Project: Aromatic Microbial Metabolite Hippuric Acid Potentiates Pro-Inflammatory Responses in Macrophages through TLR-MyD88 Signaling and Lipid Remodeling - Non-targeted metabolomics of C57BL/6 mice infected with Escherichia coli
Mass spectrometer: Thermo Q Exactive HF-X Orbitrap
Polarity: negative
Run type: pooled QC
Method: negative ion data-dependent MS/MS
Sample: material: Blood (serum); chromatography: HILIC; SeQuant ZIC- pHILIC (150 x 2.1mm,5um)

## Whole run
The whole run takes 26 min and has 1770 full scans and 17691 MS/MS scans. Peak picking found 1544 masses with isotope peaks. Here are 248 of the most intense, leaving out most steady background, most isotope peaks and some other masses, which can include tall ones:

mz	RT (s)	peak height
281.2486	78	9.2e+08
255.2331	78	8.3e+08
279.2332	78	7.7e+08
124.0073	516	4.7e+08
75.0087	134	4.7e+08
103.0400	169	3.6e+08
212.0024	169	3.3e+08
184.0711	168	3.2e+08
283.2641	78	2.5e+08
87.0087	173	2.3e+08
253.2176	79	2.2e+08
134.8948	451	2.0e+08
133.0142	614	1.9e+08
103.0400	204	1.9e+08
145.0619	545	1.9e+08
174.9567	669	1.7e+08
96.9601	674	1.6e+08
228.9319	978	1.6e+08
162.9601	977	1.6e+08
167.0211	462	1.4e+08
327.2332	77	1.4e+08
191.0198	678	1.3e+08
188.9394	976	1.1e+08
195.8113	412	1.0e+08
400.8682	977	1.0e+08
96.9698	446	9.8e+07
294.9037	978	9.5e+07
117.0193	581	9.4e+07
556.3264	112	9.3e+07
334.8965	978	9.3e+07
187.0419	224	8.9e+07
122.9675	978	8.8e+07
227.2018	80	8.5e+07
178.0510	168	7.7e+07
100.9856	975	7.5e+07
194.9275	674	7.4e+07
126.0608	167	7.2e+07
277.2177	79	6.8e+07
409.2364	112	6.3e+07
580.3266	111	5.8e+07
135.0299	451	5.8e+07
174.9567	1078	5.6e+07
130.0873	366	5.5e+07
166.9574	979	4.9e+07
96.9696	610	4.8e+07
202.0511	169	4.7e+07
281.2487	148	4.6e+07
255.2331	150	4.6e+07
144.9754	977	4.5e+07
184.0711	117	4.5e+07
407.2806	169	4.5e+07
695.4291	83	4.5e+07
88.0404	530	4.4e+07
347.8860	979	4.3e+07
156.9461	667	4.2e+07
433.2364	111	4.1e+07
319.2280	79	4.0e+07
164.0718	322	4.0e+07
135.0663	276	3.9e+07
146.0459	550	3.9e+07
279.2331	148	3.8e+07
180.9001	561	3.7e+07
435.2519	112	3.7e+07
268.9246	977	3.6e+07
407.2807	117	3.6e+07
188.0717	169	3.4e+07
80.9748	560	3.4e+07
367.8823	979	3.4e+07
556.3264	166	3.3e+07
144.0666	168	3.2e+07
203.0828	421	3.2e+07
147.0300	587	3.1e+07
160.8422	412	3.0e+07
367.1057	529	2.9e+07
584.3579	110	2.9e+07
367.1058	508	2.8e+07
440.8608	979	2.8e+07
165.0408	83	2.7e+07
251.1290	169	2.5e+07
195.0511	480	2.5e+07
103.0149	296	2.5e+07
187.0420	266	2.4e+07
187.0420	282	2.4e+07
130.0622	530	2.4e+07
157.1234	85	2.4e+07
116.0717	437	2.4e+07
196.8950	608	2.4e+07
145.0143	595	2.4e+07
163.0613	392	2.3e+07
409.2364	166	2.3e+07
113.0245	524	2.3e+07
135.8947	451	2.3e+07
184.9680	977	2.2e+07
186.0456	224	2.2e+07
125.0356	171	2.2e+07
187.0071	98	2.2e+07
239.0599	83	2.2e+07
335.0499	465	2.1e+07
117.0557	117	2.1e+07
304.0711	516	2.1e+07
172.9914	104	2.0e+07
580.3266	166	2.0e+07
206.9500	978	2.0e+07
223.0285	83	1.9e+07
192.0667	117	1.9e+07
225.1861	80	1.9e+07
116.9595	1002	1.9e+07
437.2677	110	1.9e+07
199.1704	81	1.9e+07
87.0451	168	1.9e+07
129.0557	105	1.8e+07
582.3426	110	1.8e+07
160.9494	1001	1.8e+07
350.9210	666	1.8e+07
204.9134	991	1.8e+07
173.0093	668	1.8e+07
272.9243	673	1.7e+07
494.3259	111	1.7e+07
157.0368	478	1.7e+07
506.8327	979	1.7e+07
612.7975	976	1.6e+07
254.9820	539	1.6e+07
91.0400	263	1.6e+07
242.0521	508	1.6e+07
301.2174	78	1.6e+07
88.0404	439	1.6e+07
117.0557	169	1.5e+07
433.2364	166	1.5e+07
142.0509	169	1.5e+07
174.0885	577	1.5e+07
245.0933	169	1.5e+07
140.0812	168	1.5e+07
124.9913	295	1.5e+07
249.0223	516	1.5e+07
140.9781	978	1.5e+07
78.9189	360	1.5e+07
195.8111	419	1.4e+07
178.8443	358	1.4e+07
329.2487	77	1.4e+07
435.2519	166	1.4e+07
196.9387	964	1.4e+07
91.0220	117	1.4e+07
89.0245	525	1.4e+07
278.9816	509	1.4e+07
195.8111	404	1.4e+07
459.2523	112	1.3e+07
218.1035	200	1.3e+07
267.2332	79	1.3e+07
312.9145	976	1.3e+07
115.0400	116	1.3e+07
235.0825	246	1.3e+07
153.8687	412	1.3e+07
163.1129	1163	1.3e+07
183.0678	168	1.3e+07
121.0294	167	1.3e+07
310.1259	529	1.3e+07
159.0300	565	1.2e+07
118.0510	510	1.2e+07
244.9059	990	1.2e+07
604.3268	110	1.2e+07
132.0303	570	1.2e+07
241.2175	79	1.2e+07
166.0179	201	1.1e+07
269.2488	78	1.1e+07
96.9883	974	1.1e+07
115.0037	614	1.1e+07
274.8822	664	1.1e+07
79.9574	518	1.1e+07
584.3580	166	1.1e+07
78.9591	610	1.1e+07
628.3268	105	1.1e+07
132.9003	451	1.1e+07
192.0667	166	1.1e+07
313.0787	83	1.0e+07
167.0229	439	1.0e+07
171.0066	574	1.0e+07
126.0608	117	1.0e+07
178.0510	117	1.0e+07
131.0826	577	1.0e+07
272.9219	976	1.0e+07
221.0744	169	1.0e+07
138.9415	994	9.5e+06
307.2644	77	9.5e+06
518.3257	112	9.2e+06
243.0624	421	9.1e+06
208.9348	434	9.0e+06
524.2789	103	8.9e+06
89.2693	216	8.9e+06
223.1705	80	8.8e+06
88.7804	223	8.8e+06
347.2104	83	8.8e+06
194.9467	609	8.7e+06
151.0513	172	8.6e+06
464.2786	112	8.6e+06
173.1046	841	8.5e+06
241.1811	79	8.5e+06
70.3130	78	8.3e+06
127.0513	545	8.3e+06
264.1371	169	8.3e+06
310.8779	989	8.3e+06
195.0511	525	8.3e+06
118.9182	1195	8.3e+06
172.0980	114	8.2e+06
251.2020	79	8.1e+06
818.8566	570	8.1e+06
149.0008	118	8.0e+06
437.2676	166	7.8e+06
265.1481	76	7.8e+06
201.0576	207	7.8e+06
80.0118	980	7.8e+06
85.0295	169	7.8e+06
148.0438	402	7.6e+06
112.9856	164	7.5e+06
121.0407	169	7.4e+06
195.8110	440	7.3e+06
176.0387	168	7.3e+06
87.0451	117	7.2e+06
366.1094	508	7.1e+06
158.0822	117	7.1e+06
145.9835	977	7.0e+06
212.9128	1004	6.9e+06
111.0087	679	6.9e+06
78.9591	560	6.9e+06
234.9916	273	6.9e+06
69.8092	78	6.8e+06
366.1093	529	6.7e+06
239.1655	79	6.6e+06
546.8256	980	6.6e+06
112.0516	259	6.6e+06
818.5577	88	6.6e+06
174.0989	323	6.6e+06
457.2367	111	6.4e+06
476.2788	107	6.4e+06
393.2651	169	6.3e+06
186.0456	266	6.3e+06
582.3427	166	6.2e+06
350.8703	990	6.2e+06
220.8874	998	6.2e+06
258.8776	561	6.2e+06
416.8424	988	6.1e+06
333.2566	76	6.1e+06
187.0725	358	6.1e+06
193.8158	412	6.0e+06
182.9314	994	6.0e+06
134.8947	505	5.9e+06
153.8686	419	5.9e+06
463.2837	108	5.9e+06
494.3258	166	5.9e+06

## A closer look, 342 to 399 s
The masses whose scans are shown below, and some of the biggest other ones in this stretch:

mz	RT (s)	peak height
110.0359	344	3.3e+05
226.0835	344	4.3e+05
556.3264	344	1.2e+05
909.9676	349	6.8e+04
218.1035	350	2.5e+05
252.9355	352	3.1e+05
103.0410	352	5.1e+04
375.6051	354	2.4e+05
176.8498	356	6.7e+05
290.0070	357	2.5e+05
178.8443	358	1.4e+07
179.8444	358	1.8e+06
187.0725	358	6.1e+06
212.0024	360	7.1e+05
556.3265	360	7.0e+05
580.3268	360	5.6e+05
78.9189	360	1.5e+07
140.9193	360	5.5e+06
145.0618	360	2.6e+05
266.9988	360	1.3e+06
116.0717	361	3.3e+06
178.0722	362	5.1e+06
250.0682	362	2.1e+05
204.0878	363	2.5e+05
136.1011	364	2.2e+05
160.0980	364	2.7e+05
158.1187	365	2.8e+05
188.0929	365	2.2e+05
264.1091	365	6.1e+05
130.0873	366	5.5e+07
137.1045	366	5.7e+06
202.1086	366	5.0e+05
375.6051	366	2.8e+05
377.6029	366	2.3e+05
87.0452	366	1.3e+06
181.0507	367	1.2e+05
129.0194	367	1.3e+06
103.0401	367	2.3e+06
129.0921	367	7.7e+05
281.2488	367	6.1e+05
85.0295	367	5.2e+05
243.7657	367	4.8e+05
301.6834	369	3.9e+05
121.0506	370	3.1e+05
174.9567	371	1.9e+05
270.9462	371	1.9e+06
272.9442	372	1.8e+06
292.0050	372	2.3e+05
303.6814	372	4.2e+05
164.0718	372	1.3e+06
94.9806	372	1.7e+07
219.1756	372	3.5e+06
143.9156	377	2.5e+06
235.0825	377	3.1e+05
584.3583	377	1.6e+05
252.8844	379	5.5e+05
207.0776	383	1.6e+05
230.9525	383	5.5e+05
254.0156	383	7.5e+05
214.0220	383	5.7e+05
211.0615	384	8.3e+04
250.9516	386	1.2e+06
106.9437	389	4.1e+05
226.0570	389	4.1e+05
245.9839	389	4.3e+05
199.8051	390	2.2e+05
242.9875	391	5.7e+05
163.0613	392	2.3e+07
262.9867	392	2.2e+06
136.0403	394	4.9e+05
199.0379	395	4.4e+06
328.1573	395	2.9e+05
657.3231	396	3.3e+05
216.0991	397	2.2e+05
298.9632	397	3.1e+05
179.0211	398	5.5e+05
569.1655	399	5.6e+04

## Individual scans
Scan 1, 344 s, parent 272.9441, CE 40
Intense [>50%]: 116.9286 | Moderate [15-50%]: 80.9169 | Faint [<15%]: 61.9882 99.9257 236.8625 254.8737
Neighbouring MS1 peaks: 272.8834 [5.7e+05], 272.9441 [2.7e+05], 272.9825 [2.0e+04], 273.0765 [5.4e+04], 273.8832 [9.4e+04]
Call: Likely inorganic or metal-containing ion. (p = 0.80) The spectrum may be mixed.

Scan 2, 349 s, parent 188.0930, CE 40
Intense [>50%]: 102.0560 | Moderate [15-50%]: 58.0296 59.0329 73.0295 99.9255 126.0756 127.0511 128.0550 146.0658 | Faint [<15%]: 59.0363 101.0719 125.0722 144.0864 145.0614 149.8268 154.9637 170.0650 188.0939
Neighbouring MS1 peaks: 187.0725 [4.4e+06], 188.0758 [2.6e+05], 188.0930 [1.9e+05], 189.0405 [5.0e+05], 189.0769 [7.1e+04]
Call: Ion formula probably C8H14NO4-. The spectrum may be mixed.

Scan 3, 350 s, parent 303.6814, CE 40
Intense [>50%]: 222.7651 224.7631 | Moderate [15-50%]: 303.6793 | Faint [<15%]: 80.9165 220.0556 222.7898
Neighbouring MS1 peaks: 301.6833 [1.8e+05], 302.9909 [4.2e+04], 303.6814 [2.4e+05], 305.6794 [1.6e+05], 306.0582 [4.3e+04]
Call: Likely inorganic or metal-containing ion. (p = 0.80)

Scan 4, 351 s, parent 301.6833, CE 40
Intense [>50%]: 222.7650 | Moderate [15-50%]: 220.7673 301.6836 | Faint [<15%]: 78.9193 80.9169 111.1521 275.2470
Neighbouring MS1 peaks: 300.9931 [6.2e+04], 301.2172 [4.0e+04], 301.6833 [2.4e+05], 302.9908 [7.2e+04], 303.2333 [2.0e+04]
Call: Likely inorganic or metal-containing ion. (p = 0.80)

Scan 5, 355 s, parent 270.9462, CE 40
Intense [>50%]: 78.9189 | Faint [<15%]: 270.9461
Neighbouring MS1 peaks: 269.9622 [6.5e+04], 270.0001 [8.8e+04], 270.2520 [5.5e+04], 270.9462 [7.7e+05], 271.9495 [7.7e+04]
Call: Composition C6H8BrO7-; not identified further. This ion alone may not settle the call. (p = 0.90).
Fragment ions:
- 78.9189 = Br-
- 270.9461 = precursor

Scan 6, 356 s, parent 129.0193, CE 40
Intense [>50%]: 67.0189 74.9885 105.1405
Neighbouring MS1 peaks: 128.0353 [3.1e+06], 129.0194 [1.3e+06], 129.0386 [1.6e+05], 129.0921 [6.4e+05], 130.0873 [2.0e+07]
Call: Ion C5H5O4-, likely [M-H]- of C5H6O4; structure open.

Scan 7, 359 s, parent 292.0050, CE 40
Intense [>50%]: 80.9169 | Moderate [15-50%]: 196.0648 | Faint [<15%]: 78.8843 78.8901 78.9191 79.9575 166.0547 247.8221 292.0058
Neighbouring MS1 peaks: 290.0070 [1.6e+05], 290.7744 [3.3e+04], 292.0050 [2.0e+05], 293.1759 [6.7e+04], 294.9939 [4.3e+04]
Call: Likely inorganic or metal-containing ion. (p = 0.80)

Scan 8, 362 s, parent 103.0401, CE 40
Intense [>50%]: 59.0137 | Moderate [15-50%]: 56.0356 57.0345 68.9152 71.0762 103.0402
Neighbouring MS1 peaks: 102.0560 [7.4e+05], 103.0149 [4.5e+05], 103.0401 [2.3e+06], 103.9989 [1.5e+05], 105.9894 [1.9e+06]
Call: Composition C4H7O3-; not identified further. (p = 1.00).
Fragment ions:
- 57.0345 = C3H5O- loss of CH2O2
- 59.0137 = C2H3O2- loss of C2H4O
- 103.0402 = precursor

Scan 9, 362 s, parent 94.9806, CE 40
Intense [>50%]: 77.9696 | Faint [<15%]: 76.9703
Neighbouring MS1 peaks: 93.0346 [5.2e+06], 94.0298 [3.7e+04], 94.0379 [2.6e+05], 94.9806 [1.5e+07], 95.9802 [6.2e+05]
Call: Likely inorganic or metal-containing ion. This scan alone may not settle the call. (p = 0.78)

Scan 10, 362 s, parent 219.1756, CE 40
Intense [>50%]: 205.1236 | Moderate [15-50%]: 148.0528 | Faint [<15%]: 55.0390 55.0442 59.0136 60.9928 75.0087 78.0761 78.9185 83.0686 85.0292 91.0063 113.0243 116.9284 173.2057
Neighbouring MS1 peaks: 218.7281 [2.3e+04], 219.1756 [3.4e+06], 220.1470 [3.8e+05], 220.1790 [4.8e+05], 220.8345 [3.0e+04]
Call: Ion formula probably C15H23O-. Much of the strong signal is not assigned to this ion.

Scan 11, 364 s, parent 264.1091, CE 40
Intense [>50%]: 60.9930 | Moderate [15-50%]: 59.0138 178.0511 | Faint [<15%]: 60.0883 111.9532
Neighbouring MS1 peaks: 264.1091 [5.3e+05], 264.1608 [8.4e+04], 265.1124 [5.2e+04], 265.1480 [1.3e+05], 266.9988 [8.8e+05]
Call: Ion formula probably C10H18NO7-. (p = 0.57).
Fragment ions:
- 59.0138 = C2H3O2-
- 60.9930 = CHO3-
- 178.0511 = C9H8NO3-

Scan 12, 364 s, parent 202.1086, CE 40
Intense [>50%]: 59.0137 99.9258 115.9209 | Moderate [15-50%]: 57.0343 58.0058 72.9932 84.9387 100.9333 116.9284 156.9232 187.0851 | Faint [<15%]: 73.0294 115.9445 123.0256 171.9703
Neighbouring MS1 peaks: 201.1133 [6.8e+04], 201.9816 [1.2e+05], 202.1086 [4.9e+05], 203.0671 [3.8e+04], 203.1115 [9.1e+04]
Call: Composition C9H16NO4-; not identified further. Much of the strong signal is not assigned to this ion.

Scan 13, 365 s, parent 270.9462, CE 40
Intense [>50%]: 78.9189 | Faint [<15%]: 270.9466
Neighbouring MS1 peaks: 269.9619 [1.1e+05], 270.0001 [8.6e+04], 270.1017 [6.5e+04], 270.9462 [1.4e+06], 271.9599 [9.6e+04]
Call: Composition C6H8BrO7-; not identified further. This ion alone may not settle the call. (p = 0.91).
Fragment ions:
- 78.9189 = Br-
- 270.9466 = precursor

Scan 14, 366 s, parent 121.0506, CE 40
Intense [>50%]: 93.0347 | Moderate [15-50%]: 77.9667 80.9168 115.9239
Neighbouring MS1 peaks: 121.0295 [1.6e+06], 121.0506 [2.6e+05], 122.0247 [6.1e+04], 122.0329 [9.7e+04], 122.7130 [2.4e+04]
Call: Ion formula probably C4H9O4-. The spectrum may be mixed.

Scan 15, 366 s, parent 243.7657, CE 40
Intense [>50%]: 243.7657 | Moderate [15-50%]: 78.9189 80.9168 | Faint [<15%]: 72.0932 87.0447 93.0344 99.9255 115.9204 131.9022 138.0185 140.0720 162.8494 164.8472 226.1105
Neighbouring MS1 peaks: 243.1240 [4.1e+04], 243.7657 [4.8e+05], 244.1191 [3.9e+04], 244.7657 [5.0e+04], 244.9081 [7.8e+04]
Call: Likely inorganic or metal-containing ion. (p = 0.80)

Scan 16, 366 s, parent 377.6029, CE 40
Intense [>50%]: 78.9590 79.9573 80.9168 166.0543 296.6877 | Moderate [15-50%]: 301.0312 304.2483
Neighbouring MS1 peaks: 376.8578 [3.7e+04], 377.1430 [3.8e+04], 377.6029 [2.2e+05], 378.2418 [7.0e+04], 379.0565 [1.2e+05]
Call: Likely inorganic or metal-containing ion. (p = 0.65)

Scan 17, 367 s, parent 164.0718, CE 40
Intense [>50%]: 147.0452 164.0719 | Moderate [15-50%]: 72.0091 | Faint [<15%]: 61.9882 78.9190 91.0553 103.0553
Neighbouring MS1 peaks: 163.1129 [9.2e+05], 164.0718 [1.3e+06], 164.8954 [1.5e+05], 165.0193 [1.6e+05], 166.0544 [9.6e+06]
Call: C9H11NO2, seen as [M-H]-; assigned to Phenylalanine, NC(Cc1ccccc1)C(=O)O. (p = 0.97). Likely class: Carboxylic acids and derivatives.
Chance of each structure for C9H11NO2 [M-H]-:
- Phenylalanine, NC(Cc1ccccc1)C(=O)O: 0.97
- none of these: 0.03
Fragment ions:
- 72.0091 = C2H2NO2- loss of C7H8
- 103.0553 = C8H7- loss of CH3NO2
- 147.0452 = C9H7O2- loss of NH3
- 164.0719 = precursor

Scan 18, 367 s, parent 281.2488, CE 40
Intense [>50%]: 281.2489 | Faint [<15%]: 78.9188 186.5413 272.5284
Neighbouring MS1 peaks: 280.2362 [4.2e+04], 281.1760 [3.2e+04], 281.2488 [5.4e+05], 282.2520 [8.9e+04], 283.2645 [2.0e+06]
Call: Ion formula probably C18H33O2-. This scan alone may not settle the call.

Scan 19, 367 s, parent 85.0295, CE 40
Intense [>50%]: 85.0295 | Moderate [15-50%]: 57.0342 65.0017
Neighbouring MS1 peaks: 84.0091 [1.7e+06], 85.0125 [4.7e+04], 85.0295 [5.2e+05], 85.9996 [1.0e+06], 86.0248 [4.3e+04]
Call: Composition C4H5O2-; not identified further. This ion alone may not settle the call.

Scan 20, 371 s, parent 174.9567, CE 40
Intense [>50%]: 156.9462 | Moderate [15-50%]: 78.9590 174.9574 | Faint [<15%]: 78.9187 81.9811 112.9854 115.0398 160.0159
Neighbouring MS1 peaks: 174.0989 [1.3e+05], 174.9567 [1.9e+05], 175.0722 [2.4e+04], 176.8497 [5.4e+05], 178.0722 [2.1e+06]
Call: Ion CH5O6P2-, likely [M-H]- of CH6O6P2; structure open. (p = 0.98). Likely class: Organic phosphonic acids and derivatives.
Chance of each structure for CH6O6P2 [M-H]-:
- Medronic acid, O=P(O)(O)CP(=O)(O)O: 0.44
- [hydroxy(hydroxymethyl)phosphoryl]phosphonic acid, O=P(O)(O)P(=O)(O)CO: 0.06
- none of these: 0.50
Fragment ions:
- 78.9590 = O3P- loss of CH5O3P
- 156.9462 = CH3O5P2- loss of H2O
- 174.9574 = precursor

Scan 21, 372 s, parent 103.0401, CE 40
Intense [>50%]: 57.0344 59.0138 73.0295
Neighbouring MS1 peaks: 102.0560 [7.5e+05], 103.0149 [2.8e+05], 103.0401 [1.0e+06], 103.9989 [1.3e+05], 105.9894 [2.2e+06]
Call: Composition C4H7O3-; not identified further. (p = 1.00).
Fragment ions:
- 57.0344 = C3H5O- loss of CH2O2
- 59.0138 = C2H3O2- loss of C2H4O
- 73.0295 = C3H5O2- loss of CH2O

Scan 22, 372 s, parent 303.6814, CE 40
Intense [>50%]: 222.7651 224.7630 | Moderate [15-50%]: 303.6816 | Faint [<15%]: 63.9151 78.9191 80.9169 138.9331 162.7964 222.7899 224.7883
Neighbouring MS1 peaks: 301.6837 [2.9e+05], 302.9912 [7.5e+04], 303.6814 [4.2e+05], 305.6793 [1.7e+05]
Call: Likely inorganic or metal-containing ion. (p = 0.80)

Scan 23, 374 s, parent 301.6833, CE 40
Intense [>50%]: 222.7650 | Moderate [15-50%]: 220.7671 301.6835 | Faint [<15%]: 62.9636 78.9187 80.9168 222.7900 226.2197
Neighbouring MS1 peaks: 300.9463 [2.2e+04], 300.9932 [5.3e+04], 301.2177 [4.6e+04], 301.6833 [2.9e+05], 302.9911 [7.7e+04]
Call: Likely inorganic or metal-containing ion. (p = 0.80)

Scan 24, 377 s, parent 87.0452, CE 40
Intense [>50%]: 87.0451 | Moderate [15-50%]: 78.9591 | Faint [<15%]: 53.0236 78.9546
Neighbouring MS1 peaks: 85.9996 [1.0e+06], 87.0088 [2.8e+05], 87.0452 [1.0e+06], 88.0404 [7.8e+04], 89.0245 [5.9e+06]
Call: Ion formula probably C4H7O2-.

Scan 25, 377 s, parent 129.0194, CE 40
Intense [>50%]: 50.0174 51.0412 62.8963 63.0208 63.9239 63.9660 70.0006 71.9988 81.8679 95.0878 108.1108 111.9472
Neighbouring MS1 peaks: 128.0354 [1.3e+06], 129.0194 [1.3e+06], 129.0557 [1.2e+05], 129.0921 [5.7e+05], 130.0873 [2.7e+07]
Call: Composition C5H5O4-; not identified further. Much of the strong signal is not assigned to this ion.

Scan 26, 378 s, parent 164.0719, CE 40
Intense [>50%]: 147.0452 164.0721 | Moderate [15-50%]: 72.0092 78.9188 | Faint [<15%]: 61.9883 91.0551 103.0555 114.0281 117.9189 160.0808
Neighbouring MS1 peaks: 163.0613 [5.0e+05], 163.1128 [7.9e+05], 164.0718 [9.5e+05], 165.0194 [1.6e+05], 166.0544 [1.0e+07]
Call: Composition C9H10NO2-; not identified further. (p = 1.00).
Fragment ions:
- 72.0092 = C2H2NO2- loss of C7H8
- 103.0555 = C8H7- loss of CH3NO2
- 147.0452 = C9H7O2- loss of NH3
- 164.0721 = precursor

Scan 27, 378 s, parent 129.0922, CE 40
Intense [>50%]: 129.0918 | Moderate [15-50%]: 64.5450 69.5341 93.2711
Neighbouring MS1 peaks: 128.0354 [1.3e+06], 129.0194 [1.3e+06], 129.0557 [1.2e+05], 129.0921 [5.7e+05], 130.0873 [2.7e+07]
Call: Composition C7H13O2-; not identified further. This scan alone may not settle the call. The spectrum may be mixed.

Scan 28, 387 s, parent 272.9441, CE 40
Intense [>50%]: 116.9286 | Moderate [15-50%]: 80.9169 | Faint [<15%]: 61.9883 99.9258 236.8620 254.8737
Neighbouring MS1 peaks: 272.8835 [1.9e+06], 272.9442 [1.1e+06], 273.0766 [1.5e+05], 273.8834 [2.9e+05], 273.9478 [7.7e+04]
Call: Likely inorganic or metal-containing ion. (p = 0.80) The spectrum may be mixed.

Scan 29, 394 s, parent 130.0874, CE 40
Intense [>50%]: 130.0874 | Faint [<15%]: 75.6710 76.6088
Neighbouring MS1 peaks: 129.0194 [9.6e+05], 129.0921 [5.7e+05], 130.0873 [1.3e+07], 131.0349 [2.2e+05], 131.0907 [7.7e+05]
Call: Composition C6H12NO2-; not identified further. Possibly formed in the source.

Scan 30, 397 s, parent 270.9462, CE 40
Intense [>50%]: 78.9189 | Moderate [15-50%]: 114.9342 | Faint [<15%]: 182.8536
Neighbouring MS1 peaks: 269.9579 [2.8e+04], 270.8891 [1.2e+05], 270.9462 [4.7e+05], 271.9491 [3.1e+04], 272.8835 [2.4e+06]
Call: Likely inorganic or metal-containing ion. (p = 0.65)

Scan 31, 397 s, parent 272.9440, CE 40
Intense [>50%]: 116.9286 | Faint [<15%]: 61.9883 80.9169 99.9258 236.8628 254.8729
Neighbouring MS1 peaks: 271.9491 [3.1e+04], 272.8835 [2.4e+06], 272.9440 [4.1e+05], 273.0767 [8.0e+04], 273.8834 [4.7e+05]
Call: Likely inorganic or metal-containing ion. (p = 0.80) The spectrum may be mixed.

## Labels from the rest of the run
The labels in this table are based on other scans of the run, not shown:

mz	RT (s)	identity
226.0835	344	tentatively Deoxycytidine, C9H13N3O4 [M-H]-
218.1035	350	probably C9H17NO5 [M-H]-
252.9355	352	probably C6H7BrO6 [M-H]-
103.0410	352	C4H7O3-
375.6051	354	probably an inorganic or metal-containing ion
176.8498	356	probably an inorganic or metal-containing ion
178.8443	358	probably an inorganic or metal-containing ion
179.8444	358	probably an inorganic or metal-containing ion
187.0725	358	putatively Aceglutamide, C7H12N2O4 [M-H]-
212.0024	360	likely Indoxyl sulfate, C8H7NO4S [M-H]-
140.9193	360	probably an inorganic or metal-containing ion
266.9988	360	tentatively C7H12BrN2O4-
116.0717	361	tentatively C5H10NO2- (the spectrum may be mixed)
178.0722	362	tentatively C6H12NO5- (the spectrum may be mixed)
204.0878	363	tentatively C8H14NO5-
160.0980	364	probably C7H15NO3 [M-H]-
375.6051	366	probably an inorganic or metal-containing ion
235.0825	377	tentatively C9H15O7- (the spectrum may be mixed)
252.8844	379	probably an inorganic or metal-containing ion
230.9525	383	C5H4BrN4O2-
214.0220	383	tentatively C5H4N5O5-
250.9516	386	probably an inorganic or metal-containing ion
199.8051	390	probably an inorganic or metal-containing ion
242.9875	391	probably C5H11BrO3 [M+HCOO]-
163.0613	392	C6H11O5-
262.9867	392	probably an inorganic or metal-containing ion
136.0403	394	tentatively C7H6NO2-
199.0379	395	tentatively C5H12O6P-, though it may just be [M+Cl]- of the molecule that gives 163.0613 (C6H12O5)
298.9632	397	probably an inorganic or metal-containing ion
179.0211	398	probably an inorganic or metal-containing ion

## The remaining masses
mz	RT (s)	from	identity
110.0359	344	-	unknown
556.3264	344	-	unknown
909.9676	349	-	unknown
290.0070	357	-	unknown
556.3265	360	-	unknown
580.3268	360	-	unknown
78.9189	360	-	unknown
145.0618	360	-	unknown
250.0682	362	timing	probably [M+NO3]- of the molecule that gives 187.0725 (putatively Aceglutamide)
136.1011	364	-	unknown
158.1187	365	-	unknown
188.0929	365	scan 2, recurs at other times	tentatively C8H14NO4- (the spectrum may be mixed) (perhaps background, or a peak's tail)
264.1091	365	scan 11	tentatively C10H18NO7-
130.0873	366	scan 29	probably C6H12NO2-
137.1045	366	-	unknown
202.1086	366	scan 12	probably C9H16NO4- (the spectrum may be mixed)
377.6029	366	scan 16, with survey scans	probably an isotope peak of 375.6051
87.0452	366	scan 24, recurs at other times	tentatively C4H7O2- (perhaps background, or a peak's tail)
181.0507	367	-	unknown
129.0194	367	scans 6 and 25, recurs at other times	probably C5H6O4 [M-H]- (perhaps background, or a peak's tail)
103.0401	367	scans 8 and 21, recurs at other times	C4H7O3- (perhaps background, or a peak's tail)
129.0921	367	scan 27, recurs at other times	probably C7H13O2- (the spectrum may be mixed) (perhaps background, or a peak's tail)
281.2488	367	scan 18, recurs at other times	tentatively C18H33O2- (perhaps background, or a peak's tail)
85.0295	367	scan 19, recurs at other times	probably C4H5O2- (perhaps background, or a peak's tail)
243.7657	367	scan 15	probably an inorganic or metal-containing ion
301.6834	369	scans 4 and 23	probably an inorganic or metal-containing ion
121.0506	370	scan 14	tentatively C4H9O4- (the spectrum may be mixed)
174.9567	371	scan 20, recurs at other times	probably CH6O6P2 [M-H]- (perhaps background, or a peak's tail)
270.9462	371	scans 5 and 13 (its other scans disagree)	probably C6H8BrO7-
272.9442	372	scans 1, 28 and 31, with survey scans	probably an isotope peak of 270.9462
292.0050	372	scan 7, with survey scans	probably an isotope peak of 290.0070
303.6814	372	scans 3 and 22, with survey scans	probably an isotope peak of 301.6834
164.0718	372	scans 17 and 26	Phenylalanine, C9H11NO2 [M-H]-
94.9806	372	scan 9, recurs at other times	probably an inorganic or metal-containing ion (perhaps background, or a peak's tail)
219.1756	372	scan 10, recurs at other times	tentatively C15H23O- (the spectrum may be mixed) (perhaps background, or a peak's tail)
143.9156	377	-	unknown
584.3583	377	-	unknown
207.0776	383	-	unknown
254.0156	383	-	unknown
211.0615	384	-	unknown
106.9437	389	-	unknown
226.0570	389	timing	probably [M+NO3]- of the molecule that gives 163.0613 (C6H12O5)
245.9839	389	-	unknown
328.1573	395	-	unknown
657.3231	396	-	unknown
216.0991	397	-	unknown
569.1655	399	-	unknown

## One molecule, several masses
- At 358 s, 2 masses probably come from one molecule, putatively Aceglutamide (C7H12N2O4): 187.0725 [M-H]- and 250.0682 [M+NO3]-.
- At 392 s, 2 masses probably come from one molecule, C6H12O5: 163.0613 [M-H]- and 226.0570 [M+NO3]-.